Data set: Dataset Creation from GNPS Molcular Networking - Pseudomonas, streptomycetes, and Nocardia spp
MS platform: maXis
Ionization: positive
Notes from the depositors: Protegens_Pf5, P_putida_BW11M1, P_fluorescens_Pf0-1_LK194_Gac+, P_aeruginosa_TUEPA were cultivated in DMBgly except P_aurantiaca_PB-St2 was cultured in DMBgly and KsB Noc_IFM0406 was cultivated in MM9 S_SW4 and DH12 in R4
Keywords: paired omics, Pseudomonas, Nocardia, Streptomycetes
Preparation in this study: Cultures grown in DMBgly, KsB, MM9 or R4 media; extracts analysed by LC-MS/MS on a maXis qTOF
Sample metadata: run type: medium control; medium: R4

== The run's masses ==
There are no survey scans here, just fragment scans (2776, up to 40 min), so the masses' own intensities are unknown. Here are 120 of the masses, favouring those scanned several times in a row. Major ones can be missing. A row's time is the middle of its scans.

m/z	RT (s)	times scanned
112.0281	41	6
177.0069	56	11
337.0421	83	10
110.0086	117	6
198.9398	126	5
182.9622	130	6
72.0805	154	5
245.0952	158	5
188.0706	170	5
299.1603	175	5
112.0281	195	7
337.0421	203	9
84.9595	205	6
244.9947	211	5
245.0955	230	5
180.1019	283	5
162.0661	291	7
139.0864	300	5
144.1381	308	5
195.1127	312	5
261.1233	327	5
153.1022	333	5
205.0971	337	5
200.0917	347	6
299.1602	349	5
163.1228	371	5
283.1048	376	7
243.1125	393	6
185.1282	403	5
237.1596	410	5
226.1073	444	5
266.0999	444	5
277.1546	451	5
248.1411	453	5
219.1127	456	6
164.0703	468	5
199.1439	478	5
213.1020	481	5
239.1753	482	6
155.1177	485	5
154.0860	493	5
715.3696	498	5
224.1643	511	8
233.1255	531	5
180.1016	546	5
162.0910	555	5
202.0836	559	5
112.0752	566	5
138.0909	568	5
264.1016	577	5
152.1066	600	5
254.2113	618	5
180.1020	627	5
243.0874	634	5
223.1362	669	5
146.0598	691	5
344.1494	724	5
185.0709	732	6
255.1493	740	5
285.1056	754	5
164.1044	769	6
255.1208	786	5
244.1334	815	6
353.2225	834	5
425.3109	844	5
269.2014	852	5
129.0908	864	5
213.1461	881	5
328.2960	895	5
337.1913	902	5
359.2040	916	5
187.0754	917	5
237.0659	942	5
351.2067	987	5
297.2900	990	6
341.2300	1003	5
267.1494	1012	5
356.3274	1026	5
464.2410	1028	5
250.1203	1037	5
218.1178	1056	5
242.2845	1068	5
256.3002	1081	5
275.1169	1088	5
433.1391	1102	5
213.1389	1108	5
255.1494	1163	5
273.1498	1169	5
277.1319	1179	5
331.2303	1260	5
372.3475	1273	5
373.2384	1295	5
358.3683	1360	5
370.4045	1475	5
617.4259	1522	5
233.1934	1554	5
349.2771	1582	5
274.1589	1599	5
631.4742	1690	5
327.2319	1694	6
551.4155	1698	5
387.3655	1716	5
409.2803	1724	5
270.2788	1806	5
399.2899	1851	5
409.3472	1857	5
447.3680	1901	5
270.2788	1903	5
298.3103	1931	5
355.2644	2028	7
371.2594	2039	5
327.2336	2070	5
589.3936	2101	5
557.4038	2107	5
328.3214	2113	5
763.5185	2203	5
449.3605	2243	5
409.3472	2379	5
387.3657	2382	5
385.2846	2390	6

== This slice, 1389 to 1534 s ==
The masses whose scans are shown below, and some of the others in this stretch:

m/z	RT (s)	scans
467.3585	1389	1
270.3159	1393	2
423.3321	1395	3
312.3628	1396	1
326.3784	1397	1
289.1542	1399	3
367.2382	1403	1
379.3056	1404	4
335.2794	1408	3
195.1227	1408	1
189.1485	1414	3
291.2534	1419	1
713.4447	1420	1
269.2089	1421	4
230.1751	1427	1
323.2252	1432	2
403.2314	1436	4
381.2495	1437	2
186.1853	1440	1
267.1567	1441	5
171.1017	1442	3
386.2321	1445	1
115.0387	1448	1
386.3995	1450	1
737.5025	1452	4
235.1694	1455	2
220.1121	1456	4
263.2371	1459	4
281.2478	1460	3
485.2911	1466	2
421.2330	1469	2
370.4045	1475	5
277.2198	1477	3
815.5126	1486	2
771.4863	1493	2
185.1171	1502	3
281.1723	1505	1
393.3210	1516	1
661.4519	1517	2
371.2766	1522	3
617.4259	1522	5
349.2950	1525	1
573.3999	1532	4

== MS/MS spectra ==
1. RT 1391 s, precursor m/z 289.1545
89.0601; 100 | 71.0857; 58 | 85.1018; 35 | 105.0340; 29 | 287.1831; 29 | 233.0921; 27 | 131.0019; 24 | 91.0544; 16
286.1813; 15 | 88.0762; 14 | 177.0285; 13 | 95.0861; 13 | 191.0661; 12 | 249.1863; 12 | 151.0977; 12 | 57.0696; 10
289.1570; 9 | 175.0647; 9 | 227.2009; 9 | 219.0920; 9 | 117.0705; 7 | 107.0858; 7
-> Ion formula probably C16H21N2O3+.
Annotated peaks: m/z 57.0696 C4H9+; m/z 71.0857 C5H11+; m/z 85.1018 C6H13+; m/z 88.0762 C4H10NO+; m/z 91.0544 C7H7+; m/z 95.0861 C7H11+; m/z 105.0340 C7H5O+; m/z 107.0858 C8H11+; m/z 117.0705 C9H9+; m/z 219.0920 C15H11N2+; m/z 233.0921 C12H13N2O3+; m/z 289.1570 C16H21N2O3+ precursor

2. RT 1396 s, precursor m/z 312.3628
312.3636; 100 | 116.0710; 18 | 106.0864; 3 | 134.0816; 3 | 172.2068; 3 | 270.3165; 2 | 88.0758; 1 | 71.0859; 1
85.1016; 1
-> Fragments with one fitting formula: 172.2068 C11H26N+, 106.0864 C4H12NO2+, 88.0758 C4H10NO+. No formula scored well. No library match.

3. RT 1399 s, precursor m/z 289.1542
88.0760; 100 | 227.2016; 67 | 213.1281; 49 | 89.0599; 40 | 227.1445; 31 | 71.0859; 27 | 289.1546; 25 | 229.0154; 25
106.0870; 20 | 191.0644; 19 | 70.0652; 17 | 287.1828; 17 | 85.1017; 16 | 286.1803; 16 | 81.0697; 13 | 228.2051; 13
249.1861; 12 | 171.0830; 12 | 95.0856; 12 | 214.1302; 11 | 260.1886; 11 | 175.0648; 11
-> Ion formula probably C16H21N2O3+. This scan alone may not settle the call.
Annotated peaks: m/z 70.0652 C4H8N+; m/z 71.0859 C5H11+; m/z 81.0697 C6H9+; m/z 85.1017 C6H13+; m/z 88.0760 C4H10NO+; m/z 95.0856 C7H11+; m/z 106.0870 C4H12NO2+; m/z 213.1281 C15H17O+; m/z 289.1546 C16H21N2O3+ precursor

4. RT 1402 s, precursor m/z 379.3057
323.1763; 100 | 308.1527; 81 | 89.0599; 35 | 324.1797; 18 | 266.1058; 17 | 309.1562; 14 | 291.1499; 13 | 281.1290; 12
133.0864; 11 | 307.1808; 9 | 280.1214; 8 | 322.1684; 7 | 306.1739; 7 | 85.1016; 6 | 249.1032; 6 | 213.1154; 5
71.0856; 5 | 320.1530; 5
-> Fragments with one fitting formula: 133.0864 C6H13O3+, 89.0599 C4H9O2+, 85.1016 C6H13+, 71.0856 C5H11+. No formula scored well. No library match.

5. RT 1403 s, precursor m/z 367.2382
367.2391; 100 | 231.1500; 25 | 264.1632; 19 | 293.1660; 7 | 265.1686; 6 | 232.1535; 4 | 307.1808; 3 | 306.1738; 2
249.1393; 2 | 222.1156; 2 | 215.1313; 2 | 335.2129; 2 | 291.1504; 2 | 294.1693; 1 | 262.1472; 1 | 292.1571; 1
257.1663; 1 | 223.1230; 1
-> Likely formula C23H30N2O2 ([M+H]+, ion C23H31N2O2+).
Annotated peaks: m/z 223.1230 C15H15N2+; m/z 231.1500 C14H19N2O+; m/z 249.1393 C17H17N2+; m/z 257.1663 C16H21N2O+; m/z 264.1632 C18H20N2+•; m/z 293.1660 C19H21N2O+; m/z 307.1808 C20H23N2O+; m/z 335.2129 C22H27N2O+; m/z 367.2391 C23H31N2O2+ precursor

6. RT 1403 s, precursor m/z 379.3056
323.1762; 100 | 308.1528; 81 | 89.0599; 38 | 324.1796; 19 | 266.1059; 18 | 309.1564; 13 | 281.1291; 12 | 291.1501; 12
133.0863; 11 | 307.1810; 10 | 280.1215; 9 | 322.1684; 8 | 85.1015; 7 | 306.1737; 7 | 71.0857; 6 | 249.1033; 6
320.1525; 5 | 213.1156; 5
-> Fragments with one fitting formula: 89.0599 C4H9O2+, 85.1015 C6H13+, 71.0857 C5H11+. No formula scored well. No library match.

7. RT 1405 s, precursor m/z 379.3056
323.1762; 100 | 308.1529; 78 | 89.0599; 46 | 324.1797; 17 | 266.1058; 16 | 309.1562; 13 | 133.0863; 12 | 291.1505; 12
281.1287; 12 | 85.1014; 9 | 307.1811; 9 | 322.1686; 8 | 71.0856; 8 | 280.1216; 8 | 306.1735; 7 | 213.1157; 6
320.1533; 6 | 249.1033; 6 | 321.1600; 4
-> Fragments with one fitting formula: 89.0599 C4H9O2+, 85.1014 C6H13+, 71.0856 C5H11+. No formula scored well. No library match.

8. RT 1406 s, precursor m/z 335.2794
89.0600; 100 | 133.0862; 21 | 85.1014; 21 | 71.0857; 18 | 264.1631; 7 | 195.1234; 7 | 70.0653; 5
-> Tentatively 2-[2-[2-(2-decoxyethoxy)ethoxy]ethoxy]ethanol, CCCCCCCCCCOCCOCCOCCOCCO or a related isomer (C18H38O5, [M+H]+). Class: Organooxygen compounds.
Annotated peaks: m/z 71.0857 C5H11+; m/z 85.1014 C6H13+; m/z 195.1234 C8H19O5+

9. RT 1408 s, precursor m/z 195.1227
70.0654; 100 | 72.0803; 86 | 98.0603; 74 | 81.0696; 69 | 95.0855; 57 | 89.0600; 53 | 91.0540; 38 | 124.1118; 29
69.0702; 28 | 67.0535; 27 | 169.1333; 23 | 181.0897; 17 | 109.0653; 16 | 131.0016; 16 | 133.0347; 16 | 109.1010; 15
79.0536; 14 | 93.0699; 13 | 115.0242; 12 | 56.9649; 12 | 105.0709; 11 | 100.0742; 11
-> Fragments with one fitting formula: 124.1118 C8H14N+, 105.0709 C8H9+, 89.0600 C4H9O2+, 72.0803 C4H10N+, 70.0654 C4H8N+. Candidate ion formulas, none certain: C9H15N4O+ 0.11. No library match.

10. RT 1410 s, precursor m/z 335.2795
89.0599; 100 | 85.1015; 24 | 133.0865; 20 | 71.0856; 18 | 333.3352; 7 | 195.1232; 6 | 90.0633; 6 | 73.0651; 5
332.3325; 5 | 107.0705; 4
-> Tentatively 2-[2-[2-(2-decoxyethoxy)ethoxy]ethoxy]ethanol, CCCCCCCCCCOCCOCCOCCOCCO or a related isomer (C18H38O5, [M+H]+). Class: Organooxygen compounds.
Annotated peaks: m/z 71.0856 C5H11+; m/z 73.0651 C4H9O+; m/z 85.1015 C6H13+; m/z 107.0705 C4H11O3+; m/z 195.1232 C8H19O5+

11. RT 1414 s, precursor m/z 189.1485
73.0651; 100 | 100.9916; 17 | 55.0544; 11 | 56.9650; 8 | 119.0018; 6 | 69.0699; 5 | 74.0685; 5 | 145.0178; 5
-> Likely formula C10H20O3 ([M+H]+, ion C10H21O3+).
Annotated peaks: m/z 55.0544 C4H7+; m/z 69.0699 C5H9+; m/z 73.0651 C4H9O+

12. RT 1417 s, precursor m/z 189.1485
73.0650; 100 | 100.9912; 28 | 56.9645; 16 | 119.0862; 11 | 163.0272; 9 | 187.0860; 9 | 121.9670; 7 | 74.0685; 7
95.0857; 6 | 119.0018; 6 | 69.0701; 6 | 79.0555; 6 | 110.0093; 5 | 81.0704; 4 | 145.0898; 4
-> Likely formula C10H20O3 ([M+H]+, ion C10H21O3+).
Annotated peaks: m/z 69.0701 C5H9+; m/z 73.0650 C4H9O+; m/z 81.0704 C6H9+; m/z 95.0857 C7H11+; m/z 119.0862 C9H11+

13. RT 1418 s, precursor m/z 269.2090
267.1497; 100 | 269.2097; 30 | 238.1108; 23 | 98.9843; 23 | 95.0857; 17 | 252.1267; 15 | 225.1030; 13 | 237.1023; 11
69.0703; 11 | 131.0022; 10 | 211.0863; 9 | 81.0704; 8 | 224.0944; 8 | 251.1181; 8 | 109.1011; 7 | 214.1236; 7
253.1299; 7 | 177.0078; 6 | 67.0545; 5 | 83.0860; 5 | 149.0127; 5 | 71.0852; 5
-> Ion formula probably C16H29O3+. This spectrum alone may not be enough to confirm it. Much of the strong signal is not assigned to this ion.

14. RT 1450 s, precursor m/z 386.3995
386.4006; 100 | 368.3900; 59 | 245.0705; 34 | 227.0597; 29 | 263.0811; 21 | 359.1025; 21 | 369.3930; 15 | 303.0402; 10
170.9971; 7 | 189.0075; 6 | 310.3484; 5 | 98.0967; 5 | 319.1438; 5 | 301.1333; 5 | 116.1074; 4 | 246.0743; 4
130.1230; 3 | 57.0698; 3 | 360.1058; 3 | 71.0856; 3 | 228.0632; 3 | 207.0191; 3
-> Likely formula C24H51NO2 ([M+H]+, ion C24H52NO2+).

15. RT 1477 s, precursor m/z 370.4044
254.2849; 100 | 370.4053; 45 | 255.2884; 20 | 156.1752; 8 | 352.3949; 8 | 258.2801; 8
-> Likely formula C24H51NO ([M+H]+, ion C24H52NO+). Class: Organonitrogen compounds.
Annotated peaks: m/z 156.1752 C10H22N+; m/z 254.2849 C17H36N+; m/z 258.2801 C16H36NO+; m/z 352.3949 C24H50N+; m/z 370.4053 C24H52NO+ precursor
Structure candidates for C24H51NO [M+H]+, most likely first: N,N-dioctyloctan-1-amine oxide, CCCCCCCC[N+]([O-])(CCCCCCCC)CCCCCCCC (in silico) (16%); none of these (84%)

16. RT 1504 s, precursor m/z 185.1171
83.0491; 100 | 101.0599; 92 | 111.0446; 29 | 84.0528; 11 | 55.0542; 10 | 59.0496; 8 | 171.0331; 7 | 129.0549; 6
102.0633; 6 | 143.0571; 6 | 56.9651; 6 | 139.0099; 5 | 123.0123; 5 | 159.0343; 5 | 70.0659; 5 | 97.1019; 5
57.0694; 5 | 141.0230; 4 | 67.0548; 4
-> The ion is C10H17O3+.
Annotated peaks: m/z 55.0542 C4H7+; m/z 57.0694 C4H9+; m/z 59.0496 C3H7O+; m/z 67.0548 C5H7+; m/z 83.0491 C5H7O+; m/z 97.1019 C7H13+; m/z 101.0599 C5H9O2+; m/z 111.0446 C6H7O2+; m/z 129.0549 C6H9O3+

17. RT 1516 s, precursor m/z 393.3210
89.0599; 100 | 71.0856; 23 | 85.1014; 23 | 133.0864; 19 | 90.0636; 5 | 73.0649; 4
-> Likely formula C21H44O6 ([M+H]+, ion C21H45O6+). Class: Organooxygen compounds.
Annotated peaks: m/z 71.0856 C5H11+; m/z 73.0649 C4H9O+; m/z 85.1014 C6H13+

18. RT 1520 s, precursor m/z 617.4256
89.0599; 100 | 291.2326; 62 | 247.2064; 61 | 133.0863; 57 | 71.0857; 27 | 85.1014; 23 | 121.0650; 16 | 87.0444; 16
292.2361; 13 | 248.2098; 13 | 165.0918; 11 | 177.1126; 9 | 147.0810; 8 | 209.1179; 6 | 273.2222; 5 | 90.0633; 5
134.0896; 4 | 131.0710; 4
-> [M+H]+ of C33H60O10; probably Nonoxynol-9, CCCCCCCCCc1ccc(OCCOCCOCCOCCOCCOCCOCCOCCOCCO)cc1 or a near isomer.
Annotated peaks: m/z 71.0857 C5H11+; m/z 85.1014 C6H13+; m/z 87.0444 C4H7O2+; m/z 89.0599 C4H9O2+; m/z 121.0650 C8H9O+; m/z 131.0710 C6H11O3+; m/z 133.0863 C6H13O3+; m/z 147.0810 C10H11O+; m/z 165.0918 C10H13O2+; m/z 177.1126 C8H17O4+; m/z 209.1179 C12H17O3+; m/z 247.2064 C17H27O+; m/z 273.2222 C19H29O+; m/z 291.2326 C19H31O2+
Structure candidates for C33H60O10 [M+H]+, most likely first: Nonoxynol-9, CCCCCCCCCc1ccc(OCCOCCOCCOCCOCCOCCOCCOCCOCCO)cc1 (38%); CCC(C)CC(C)(CC)c1ccc(OCCOCCOCCOCCOCCOCCOCCOCCOCCO)cc1 (13%); CCC(C)CCC(CC)c1ccc(OCCOCCOCCOCCOCCOCCOCCOCCOCCO)cc1 (9%); CCCCCCC(C)(C)c1ccc(OCCOCCOCCOCCOCCOCCOCCOCCOCCO)cc1 (6%); none of these (34%)

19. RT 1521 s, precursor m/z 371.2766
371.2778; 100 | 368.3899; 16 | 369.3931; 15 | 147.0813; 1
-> The ion is C19H40NaO5+. This ion alone may not settle the call.

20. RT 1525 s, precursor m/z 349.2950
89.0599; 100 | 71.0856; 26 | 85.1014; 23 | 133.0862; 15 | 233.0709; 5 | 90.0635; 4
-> Likely formula C19H40O5 ([M+H]+, ion C19H41O5+). Class: Organooxygen compounds.
Annotated peaks: m/z 71.0856 C5H11+; m/z 85.1014 C6H13+

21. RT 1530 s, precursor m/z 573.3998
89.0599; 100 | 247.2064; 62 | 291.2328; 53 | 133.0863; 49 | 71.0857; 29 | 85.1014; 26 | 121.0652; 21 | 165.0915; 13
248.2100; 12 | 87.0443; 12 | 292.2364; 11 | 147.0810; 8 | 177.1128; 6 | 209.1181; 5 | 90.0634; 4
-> Tentatively CCCCCCCCCc1ccc(OCCOCCOCCOCCOCCOCCOCCOCCO)cc1 or a related isomer (C31H56O9, [M+H]+). Class: Phenol ethers.
Annotated peaks: m/z 71.0857 C5H11+; m/z 85.1014 C6H13+; m/z 87.0443 C4H7O2+; m/z 121.0652 C8H9O+; m/z 147.0810 C10H11O+; m/z 165.0915 C10H13O2+; m/z 209.1181 C12H17O3+; m/z 247.2064 C17H27O+; m/z 291.2328 C19H31O2+
Structure candidates for C31H56O9 [M+H]+, most likely first: CCCCCCCCCc1ccc(OCCOCCOCCOCCOCCOCCOCCOCCO)cc1 (25%); CCCCCCC(C)(C)c1ccc(OCCOCCOCCOCCOCCOCCOCCOCCO)cc1 (6%); CCC(C)CCC(CC)c1ccc(OCCOCCOCCOCCOCCOCCOCCOCCO)cc1 (3%); none of these (66%)

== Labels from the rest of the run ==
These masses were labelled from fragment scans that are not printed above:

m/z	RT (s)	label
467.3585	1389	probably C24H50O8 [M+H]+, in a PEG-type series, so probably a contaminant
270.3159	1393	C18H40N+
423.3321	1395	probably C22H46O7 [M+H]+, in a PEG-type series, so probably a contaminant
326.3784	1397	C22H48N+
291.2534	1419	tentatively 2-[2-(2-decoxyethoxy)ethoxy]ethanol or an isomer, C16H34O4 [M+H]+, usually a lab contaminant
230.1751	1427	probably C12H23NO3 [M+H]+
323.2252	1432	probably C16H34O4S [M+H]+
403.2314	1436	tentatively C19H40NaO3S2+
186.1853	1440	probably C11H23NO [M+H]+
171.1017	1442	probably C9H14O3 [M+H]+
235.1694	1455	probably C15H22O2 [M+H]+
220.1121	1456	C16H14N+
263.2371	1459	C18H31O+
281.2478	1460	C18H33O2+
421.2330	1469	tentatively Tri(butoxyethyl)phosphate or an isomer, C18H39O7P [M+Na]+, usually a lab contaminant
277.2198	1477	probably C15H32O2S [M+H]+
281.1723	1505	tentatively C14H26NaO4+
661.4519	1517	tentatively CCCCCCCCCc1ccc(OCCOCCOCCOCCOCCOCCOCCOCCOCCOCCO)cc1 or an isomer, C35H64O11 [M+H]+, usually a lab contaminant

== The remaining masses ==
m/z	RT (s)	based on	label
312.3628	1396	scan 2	no label
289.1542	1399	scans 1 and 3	tentatively C16H21N2O3+
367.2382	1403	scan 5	probably C23H30N2O2 [M+H]+
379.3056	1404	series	likely a PEG-type polymer or detergent, one of a series with steps of C2H4O
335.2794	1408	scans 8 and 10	tentatively 2-[2-[2-(2-decoxyethoxy)ethoxy]ethoxy]ethanol or an isomer, C18H38O5 [M+H]+, usually a lab contaminant
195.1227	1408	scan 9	no label
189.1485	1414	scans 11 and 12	probably C10H20O3 [M+H]+
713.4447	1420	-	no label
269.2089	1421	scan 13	tentatively C16H29O3+ (the spectrum may be mixed)
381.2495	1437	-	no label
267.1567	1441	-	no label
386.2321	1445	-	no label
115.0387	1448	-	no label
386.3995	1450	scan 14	probably C24H51NO2 [M+H]+
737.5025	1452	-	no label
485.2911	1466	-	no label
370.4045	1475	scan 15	probably C24H51NO [M+H]+
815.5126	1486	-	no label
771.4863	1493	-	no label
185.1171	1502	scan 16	C10H17O3+
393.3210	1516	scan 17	probably C21H44O6 [M+H]+
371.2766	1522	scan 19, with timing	probably [M+Na]+ of the molecule that gives 349.2950 (C19H40O5)
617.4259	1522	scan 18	likely Nonoxynol-9 or an isomer, C33H60O10 [M+H]+, usually a lab contaminant
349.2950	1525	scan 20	probably C19H40O5 [M+H]+
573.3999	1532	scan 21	tentatively CCCCCCCCCc1ccc(OCCOCCOCCOCCOCCOCCOCCOCCO)cc1 or an isomer, C31H56O9 [M+H]+, usually a lab contaminant

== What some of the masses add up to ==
- At 1525 s, 2 masses probably come from one molecule, C19H40O5: 349.2950 [M+H]+ and 371.2766 [M+Na]+.